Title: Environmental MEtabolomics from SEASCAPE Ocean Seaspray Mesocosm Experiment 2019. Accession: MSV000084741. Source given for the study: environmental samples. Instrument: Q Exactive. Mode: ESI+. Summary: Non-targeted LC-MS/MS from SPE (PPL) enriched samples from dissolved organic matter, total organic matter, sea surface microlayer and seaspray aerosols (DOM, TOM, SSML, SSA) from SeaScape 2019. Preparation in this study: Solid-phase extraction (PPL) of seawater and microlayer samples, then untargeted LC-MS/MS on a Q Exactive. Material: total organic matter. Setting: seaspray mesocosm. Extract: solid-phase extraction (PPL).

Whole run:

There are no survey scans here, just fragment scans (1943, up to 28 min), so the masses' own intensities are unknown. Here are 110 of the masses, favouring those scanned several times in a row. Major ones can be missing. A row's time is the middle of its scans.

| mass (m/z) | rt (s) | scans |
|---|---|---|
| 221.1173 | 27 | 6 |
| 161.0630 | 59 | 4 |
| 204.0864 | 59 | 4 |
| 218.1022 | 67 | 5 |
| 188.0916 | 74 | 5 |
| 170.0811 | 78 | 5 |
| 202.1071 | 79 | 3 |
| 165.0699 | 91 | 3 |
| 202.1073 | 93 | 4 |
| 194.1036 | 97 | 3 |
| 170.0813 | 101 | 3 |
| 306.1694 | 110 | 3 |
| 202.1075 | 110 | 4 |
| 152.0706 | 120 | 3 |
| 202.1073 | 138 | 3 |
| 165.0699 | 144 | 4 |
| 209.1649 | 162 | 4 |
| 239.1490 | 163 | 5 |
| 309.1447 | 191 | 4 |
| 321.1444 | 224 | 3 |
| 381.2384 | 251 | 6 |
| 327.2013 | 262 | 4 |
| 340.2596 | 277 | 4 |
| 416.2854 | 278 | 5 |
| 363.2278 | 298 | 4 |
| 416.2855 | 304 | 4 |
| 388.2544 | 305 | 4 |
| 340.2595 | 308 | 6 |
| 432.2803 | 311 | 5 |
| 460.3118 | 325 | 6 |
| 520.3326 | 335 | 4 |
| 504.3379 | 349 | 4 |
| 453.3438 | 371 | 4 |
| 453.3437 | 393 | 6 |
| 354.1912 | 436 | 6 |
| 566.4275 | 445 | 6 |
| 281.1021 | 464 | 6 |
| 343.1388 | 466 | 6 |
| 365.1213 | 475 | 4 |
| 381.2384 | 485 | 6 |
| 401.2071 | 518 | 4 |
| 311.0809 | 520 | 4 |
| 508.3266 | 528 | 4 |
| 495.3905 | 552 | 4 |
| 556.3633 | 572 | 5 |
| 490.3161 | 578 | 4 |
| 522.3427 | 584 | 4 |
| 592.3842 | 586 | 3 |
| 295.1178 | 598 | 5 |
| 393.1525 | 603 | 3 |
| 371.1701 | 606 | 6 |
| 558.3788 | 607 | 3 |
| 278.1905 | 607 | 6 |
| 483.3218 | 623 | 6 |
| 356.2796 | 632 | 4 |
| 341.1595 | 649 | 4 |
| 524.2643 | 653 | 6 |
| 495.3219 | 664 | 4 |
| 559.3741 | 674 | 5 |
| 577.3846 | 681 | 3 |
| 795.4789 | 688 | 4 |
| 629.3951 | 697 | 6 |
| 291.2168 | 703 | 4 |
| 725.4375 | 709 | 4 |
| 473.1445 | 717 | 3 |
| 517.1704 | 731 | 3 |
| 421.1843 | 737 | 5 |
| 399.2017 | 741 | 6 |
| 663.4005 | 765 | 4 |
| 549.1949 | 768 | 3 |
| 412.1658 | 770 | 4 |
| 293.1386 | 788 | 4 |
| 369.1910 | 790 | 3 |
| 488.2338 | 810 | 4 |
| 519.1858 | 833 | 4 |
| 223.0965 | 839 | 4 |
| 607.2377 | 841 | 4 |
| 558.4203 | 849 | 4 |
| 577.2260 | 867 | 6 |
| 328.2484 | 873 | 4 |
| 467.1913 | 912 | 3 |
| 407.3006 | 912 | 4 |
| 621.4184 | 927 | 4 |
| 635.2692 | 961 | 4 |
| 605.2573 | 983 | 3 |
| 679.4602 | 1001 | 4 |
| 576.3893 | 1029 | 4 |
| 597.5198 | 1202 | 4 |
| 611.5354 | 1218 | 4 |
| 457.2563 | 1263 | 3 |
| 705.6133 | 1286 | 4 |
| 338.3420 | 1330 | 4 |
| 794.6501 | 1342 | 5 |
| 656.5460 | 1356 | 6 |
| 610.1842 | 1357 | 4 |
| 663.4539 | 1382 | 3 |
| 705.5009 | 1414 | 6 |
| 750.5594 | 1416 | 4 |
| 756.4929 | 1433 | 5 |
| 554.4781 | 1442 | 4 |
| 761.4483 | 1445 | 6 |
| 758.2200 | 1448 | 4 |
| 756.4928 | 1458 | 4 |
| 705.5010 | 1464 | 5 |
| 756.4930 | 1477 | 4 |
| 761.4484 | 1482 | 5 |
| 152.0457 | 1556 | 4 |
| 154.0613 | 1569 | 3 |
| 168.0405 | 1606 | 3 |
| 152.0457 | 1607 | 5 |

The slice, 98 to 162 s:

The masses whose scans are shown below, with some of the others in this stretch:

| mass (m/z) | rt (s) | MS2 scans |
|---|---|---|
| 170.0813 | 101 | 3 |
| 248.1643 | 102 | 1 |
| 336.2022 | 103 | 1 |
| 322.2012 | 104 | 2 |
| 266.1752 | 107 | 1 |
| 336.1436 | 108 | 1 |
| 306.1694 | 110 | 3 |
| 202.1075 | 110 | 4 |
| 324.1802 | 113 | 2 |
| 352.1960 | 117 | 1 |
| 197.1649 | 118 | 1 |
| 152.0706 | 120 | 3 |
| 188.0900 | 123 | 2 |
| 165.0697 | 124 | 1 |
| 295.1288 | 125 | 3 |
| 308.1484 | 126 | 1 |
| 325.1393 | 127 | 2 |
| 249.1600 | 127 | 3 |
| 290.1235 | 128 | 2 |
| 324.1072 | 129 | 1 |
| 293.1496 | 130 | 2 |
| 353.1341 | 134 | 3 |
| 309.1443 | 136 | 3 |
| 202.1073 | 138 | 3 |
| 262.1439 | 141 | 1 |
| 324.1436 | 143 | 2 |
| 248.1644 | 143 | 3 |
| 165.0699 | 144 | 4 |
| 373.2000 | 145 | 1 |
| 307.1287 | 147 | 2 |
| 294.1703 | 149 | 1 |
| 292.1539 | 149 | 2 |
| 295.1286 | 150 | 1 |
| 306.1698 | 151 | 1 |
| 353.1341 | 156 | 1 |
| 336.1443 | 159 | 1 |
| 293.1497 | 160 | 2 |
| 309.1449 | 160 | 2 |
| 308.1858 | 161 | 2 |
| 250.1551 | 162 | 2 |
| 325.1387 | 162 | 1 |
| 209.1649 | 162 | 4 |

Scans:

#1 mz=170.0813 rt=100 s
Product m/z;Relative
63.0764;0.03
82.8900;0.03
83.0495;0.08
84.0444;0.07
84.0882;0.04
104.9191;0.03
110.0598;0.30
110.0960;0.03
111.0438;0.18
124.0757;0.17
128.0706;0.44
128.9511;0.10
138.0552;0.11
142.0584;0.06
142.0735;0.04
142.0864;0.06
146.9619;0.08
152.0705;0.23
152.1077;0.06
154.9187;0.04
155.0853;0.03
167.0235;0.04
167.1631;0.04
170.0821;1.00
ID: Ion formula C8H12NO3+; adduct and structure open. Confidence 1.00.
Peak formulas, by exact mass: 83.0495 C5H7O+ (loss of C3H5NO2) | 84.0444 C4H6NO+ (loss of C4H6O2) | 110.0598 C6H8NO+ (loss of C2H4O2) | 111.0438 C6H7O2+ (loss of C2H5NO) | 124.0757 C7H10NO+ (loss of CH2O2) | 128.0706 C6H10NO2+ (loss of C2H2O) | 138.0552 C7H8NO2+ (loss of CH4O) | 142.0864 C7H12NO2+ (loss of CO) | 152.0705 C8H10NO2+ (loss of H2O) | 170.0821 precursor

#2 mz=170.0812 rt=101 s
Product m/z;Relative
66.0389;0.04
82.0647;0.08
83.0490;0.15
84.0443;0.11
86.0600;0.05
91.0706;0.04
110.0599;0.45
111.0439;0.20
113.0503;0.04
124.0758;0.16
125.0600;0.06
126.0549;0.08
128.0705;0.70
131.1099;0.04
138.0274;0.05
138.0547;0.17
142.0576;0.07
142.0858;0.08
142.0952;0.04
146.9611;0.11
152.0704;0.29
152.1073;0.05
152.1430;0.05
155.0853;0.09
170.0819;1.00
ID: Ion formula C8H12NO3+; adduct and structure open. Confidence 0.99.
Peak formulas, by exact mass: 82.0647 C5H8N+ (loss of C3H4O3) | 83.0490 C5H7O+ (loss of C3H5NO2) | 84.0443 C4H6NO+ (loss of C4H6O2) | 86.0600 C4H8NO+ (loss of C4H4O2) | 110.0599 C6H8NO+ (loss of C2H4O2) | 111.0439 C6H7O2+ (loss of C2H5NO) | 124.0758 C7H10NO+ (loss of CH2O2) | 125.0600 C7H9O2+ (loss of CH3NO) | 126.0549 C6H8NO2+ (loss of C2H4O) | 128.0705 C6H10NO2+ (loss of C2H2O) | 138.0547 C7H8NO2+ (loss of CH4O) | 142.0858 C7H12NO2+ (loss of CO) | 152.0704 C8H10NO2+ (loss of H2O) | 170.0819 precursor

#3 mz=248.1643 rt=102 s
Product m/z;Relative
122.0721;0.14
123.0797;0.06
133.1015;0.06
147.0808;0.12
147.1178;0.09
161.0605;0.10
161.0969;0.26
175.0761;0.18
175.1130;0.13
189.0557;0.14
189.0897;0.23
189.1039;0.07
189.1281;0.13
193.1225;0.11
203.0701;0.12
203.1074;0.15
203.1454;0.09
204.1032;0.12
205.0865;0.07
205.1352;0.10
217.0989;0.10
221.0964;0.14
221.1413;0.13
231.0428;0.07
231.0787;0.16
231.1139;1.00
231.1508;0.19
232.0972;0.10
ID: Mass differences fit C2H7N to 203.1074, C3H9N to 189.0897. Low-mass fragments fit 133.1015 C10H13+.

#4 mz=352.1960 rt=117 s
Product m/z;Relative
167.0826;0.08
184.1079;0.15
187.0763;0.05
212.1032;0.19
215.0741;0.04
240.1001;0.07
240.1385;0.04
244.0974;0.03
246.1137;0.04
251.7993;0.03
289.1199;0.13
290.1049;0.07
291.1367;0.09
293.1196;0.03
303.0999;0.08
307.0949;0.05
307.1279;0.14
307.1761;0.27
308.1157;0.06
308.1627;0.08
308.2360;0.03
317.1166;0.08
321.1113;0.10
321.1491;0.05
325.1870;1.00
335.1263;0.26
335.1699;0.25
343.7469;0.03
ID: Best ion formula, uncertain: C15H30NO8+. This scan alone may not settle the call.

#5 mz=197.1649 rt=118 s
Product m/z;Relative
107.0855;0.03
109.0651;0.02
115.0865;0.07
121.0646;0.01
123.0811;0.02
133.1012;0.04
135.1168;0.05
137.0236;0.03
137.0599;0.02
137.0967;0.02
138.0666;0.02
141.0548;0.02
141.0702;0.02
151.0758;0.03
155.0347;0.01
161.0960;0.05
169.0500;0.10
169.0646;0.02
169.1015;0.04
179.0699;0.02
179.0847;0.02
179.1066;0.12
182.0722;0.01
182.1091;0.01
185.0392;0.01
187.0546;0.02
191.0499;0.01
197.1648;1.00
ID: Low-mass fragments fit 135.1168 C10H15+, 115.0865 C5H11N2O+, 109.0651 C7H9O+, 107.0855 C8H11+.

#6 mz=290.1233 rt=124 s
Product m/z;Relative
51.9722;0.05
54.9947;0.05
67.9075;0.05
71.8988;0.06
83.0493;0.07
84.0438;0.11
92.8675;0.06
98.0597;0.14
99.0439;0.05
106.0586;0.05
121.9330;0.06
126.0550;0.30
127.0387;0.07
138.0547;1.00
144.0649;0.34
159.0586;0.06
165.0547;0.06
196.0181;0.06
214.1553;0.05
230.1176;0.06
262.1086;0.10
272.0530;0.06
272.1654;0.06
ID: Ion C12H20NO7+, likely [M+H]+ of C12H19NO7; structure open. Confidence 0.87.
Candidates, with the chance of each: C=C(C)C(=O)OCC1OC(O)C(NC(C)=O)C(O)C1O as [M+H]+: 0.13 | C=C(C)C(=O)OC1OC(CO)C(O)C(O)C1NC(C)=O as [M+H]+: 0.13 | COC(=O)C(C)OC1C(O)C(CO)OC(O)C1NC(C)=O as [M+H-H2O]+ (in silico): 0.04 | COC(=O)C(C)OC1C(O)C2COC(O2)C1NC(C)=O as [M+H]+ (in silico): 0.03 | none of these: 0.67
Peak formulas, by exact mass: 83.0493 C5H7O+ | 84.0438 C4H6NO+ | 98.0597 C5H8NO+ | 99.0439 C5H7O2+ | 126.0550 C6H8NO2+ | 127.0387 C6H7O3+ | 138.0547 C7H8NO2+ | 144.0649 C6H10NO3+ | 165.0547 C9H9O3+

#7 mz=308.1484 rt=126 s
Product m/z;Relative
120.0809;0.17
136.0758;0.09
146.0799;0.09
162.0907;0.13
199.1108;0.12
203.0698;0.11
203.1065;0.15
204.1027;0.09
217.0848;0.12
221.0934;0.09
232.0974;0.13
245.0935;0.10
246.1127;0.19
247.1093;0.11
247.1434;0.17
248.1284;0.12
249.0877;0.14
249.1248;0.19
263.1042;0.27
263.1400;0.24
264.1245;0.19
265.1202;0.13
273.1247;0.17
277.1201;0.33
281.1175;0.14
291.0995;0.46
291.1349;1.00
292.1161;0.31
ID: Probably not a sample metabolite as such: calcium adduct ion, CaC11H25N4O2Na+. Confidence 0.54.

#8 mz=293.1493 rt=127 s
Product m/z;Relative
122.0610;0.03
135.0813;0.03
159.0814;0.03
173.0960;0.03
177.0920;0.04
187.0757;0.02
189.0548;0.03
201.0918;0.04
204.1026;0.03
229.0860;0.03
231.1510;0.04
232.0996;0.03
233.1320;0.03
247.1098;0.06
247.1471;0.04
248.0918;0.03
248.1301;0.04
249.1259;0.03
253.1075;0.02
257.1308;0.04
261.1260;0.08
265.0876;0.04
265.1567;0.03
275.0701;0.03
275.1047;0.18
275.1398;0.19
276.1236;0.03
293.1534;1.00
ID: Mass differences fit NH3 to 276.1236, H2O to 275.1398, C2H7N to 248.0918.

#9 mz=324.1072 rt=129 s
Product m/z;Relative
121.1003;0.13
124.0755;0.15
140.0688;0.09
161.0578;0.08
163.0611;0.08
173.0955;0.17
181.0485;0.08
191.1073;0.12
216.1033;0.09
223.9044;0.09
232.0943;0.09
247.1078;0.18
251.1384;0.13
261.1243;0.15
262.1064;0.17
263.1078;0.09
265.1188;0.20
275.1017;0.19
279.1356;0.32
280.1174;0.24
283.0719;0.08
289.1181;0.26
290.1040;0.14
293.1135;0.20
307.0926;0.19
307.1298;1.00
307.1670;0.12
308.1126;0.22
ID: Mass differences fit CO2 to 280.1174. Low-mass fragments fit 124.0755 C7H10NO+.

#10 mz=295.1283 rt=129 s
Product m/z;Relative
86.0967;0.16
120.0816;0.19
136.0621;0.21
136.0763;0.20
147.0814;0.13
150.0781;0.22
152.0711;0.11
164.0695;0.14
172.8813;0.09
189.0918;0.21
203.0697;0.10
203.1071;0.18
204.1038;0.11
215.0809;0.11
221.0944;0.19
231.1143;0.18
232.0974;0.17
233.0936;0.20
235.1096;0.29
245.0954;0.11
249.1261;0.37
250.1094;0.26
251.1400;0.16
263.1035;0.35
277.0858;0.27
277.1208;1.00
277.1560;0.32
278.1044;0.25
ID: Low-mass fragments fit 136.0621 C5H6N5+, 86.0967 C5H12N+.

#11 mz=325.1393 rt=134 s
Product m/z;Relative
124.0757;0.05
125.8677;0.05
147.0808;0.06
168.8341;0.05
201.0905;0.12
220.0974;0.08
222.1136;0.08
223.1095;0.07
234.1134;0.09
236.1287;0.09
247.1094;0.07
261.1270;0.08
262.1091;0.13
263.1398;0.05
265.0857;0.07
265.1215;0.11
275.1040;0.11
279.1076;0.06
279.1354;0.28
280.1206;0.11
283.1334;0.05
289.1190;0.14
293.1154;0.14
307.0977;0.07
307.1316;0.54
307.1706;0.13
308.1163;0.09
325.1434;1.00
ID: Mass differences fit 2 H2O to 289.1190. Low-mass fragments fit 124.0757 C7H10NO+.

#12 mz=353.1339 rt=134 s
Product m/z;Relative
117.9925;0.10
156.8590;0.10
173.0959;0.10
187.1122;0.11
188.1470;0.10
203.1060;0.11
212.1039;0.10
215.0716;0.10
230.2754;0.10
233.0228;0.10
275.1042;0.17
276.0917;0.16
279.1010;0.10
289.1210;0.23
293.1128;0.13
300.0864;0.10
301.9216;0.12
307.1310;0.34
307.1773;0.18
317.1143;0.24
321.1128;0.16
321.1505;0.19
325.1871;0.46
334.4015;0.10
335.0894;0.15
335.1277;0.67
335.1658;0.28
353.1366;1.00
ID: Ion formula C16H21N2O7+; adduct and structure open. This scan alone may not settle the call.

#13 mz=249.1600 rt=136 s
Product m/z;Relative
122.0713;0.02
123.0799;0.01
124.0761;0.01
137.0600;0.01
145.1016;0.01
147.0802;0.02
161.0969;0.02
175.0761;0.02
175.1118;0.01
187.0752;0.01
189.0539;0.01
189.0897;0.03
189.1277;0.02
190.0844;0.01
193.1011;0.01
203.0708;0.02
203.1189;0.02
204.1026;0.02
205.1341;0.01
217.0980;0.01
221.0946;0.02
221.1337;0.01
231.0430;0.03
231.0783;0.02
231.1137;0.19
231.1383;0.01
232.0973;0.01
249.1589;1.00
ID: Best ion formula, uncertain: C14H21N2O2+. This spectrum alone may not be enough to confirm it.

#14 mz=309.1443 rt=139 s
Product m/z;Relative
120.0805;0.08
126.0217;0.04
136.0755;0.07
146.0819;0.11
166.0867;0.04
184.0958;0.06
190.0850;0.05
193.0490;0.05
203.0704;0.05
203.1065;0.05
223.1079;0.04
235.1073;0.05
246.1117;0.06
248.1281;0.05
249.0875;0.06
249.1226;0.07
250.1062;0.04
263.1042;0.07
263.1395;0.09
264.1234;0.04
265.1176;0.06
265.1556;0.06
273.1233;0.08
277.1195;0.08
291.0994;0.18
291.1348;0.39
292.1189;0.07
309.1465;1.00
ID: Mass differences fit H2O to 291.1348, 2 H2O to 273.1233, CH2O2 to 263.1395, C2H4O2 to 249.1226. Low-mass fragments fit 166.0867 C9H12NO2+, 136.0755 C8H10NO+, 120.0805 C8H10N+.

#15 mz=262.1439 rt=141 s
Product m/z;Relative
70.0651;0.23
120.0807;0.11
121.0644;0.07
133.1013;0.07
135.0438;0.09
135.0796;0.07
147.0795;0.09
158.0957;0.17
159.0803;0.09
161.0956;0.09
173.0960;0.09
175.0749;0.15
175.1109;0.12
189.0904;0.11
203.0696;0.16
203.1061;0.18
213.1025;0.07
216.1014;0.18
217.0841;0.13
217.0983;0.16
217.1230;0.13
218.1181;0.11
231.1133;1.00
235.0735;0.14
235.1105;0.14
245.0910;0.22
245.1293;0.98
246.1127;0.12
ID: Best ion formula, uncertain: C15H20NO3+. Some main peaks are unassigned, so the spectrum may be mixed.

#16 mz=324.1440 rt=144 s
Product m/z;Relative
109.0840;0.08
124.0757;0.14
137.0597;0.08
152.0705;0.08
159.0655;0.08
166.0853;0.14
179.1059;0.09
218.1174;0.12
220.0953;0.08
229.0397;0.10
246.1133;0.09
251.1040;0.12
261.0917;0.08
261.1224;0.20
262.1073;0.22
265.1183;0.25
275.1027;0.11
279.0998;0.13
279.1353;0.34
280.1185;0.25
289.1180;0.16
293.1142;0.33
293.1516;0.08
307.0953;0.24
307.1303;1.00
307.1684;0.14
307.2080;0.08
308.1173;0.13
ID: Low-mass fragments fit 159.0655 C7H11O4+, 152.0705 C8H10NO2+, 137.0597 C8H9O2+, 124.0757 C7H10NO+.

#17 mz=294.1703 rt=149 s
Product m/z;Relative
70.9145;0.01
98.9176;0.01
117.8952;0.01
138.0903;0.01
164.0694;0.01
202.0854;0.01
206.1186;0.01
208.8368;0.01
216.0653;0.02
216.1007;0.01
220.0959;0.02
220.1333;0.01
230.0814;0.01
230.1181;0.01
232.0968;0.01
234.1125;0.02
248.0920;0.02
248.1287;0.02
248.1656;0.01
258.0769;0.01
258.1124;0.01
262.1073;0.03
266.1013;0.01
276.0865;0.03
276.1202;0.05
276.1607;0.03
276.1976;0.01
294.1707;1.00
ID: Best ion formula, uncertain: C16H24NO4+.

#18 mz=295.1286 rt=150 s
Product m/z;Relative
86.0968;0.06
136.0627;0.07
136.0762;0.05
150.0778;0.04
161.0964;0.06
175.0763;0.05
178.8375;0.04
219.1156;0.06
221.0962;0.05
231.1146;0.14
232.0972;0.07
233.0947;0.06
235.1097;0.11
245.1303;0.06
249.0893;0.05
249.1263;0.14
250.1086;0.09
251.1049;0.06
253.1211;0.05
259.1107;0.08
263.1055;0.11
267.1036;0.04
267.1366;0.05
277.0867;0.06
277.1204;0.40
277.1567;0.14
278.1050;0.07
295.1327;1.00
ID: Low-mass fragments fit 150.0778 C6H8N5+, 136.0762 C8H10NO+, 86.0968 C5H12N+.

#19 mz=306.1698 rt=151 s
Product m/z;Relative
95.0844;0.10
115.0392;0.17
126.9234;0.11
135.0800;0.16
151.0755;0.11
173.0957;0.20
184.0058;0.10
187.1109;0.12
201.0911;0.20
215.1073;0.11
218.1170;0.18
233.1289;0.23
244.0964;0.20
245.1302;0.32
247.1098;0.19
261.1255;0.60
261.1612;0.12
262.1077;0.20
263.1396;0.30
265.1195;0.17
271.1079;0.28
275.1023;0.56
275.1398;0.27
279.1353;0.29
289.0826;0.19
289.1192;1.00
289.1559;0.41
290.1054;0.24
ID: Best ion formula, uncertain: C17H24NO4+. Some main peaks are unassigned, so the spectrum may be mixed.

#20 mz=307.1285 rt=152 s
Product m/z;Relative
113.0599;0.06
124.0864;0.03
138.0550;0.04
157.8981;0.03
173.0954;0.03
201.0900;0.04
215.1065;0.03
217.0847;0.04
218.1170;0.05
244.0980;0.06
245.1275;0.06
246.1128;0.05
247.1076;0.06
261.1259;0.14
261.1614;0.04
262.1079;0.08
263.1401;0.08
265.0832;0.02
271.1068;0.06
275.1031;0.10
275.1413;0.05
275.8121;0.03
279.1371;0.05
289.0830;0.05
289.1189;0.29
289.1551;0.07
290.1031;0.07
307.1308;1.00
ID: Mass differences fit NH3 to 290.1031, H2O to 289.1189, CH4O to 275.1031, CH3NO to 262.1079. Low-mass fragments fit 138.0550 C7H8NO2+, 124.0864 C6H10N3+, 113.0599 C6H9O2+.

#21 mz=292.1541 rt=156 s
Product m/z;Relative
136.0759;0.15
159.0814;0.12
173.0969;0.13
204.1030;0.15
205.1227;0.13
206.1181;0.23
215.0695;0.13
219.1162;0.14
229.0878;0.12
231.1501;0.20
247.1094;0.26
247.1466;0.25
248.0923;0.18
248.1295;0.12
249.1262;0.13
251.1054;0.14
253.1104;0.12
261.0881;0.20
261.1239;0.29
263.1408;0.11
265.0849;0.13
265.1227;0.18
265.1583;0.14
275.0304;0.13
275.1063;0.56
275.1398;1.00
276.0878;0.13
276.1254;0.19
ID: Probably not a sample metabolite as such: calcium adduct ion, CaC11H25N4ONa+. Confidence 0.68.

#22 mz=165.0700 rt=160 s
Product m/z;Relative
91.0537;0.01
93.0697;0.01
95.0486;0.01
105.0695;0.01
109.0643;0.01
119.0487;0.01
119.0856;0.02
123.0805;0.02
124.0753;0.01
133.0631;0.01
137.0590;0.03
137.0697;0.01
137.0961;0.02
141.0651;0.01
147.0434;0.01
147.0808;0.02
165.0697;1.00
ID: Unknown.

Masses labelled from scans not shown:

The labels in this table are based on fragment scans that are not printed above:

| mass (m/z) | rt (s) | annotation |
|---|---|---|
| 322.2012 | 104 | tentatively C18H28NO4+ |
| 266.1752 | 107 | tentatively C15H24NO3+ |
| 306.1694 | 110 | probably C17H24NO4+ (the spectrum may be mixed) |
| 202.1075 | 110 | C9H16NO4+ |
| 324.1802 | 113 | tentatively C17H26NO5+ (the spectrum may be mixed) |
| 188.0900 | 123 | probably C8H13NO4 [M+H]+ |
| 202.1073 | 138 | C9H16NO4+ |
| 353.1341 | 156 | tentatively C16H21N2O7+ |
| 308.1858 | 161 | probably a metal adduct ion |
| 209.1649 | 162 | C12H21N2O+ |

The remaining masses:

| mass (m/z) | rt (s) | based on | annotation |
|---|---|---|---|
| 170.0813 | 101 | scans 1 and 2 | C8H12NO3+ |
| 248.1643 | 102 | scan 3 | unassigned |
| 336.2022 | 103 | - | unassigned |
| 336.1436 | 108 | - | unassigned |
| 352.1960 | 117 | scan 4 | tentatively C15H30NO8+ |
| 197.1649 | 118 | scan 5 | unassigned |
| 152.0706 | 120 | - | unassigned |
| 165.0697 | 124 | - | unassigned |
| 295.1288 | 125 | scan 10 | unassigned |
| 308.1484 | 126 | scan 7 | probably a calcium adduct ion |
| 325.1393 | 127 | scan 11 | unassigned |
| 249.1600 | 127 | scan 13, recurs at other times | tentatively C14H21N2O2+ (perhaps background, or a peak's tail) |
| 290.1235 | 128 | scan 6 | probably C12H19NO7 [M+H]+ |
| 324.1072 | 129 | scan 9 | unassigned |
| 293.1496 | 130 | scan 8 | unassigned |
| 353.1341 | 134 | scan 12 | probably C16H21N2O7+ |
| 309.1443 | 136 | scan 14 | unassigned |
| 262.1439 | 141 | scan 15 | tentatively C15H20NO3+ (the spectrum may be mixed) |
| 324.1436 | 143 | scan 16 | unassigned |
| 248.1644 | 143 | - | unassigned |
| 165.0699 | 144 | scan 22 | unassigned |
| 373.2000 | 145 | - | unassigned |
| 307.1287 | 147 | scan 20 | unassigned |
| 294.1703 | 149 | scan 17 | tentatively C16H24NO4+ |
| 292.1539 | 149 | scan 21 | probably a calcium adduct ion |
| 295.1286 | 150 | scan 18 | unassigned |
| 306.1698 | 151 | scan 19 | tentatively C17H24NO4+ (the spectrum may be mixed) |
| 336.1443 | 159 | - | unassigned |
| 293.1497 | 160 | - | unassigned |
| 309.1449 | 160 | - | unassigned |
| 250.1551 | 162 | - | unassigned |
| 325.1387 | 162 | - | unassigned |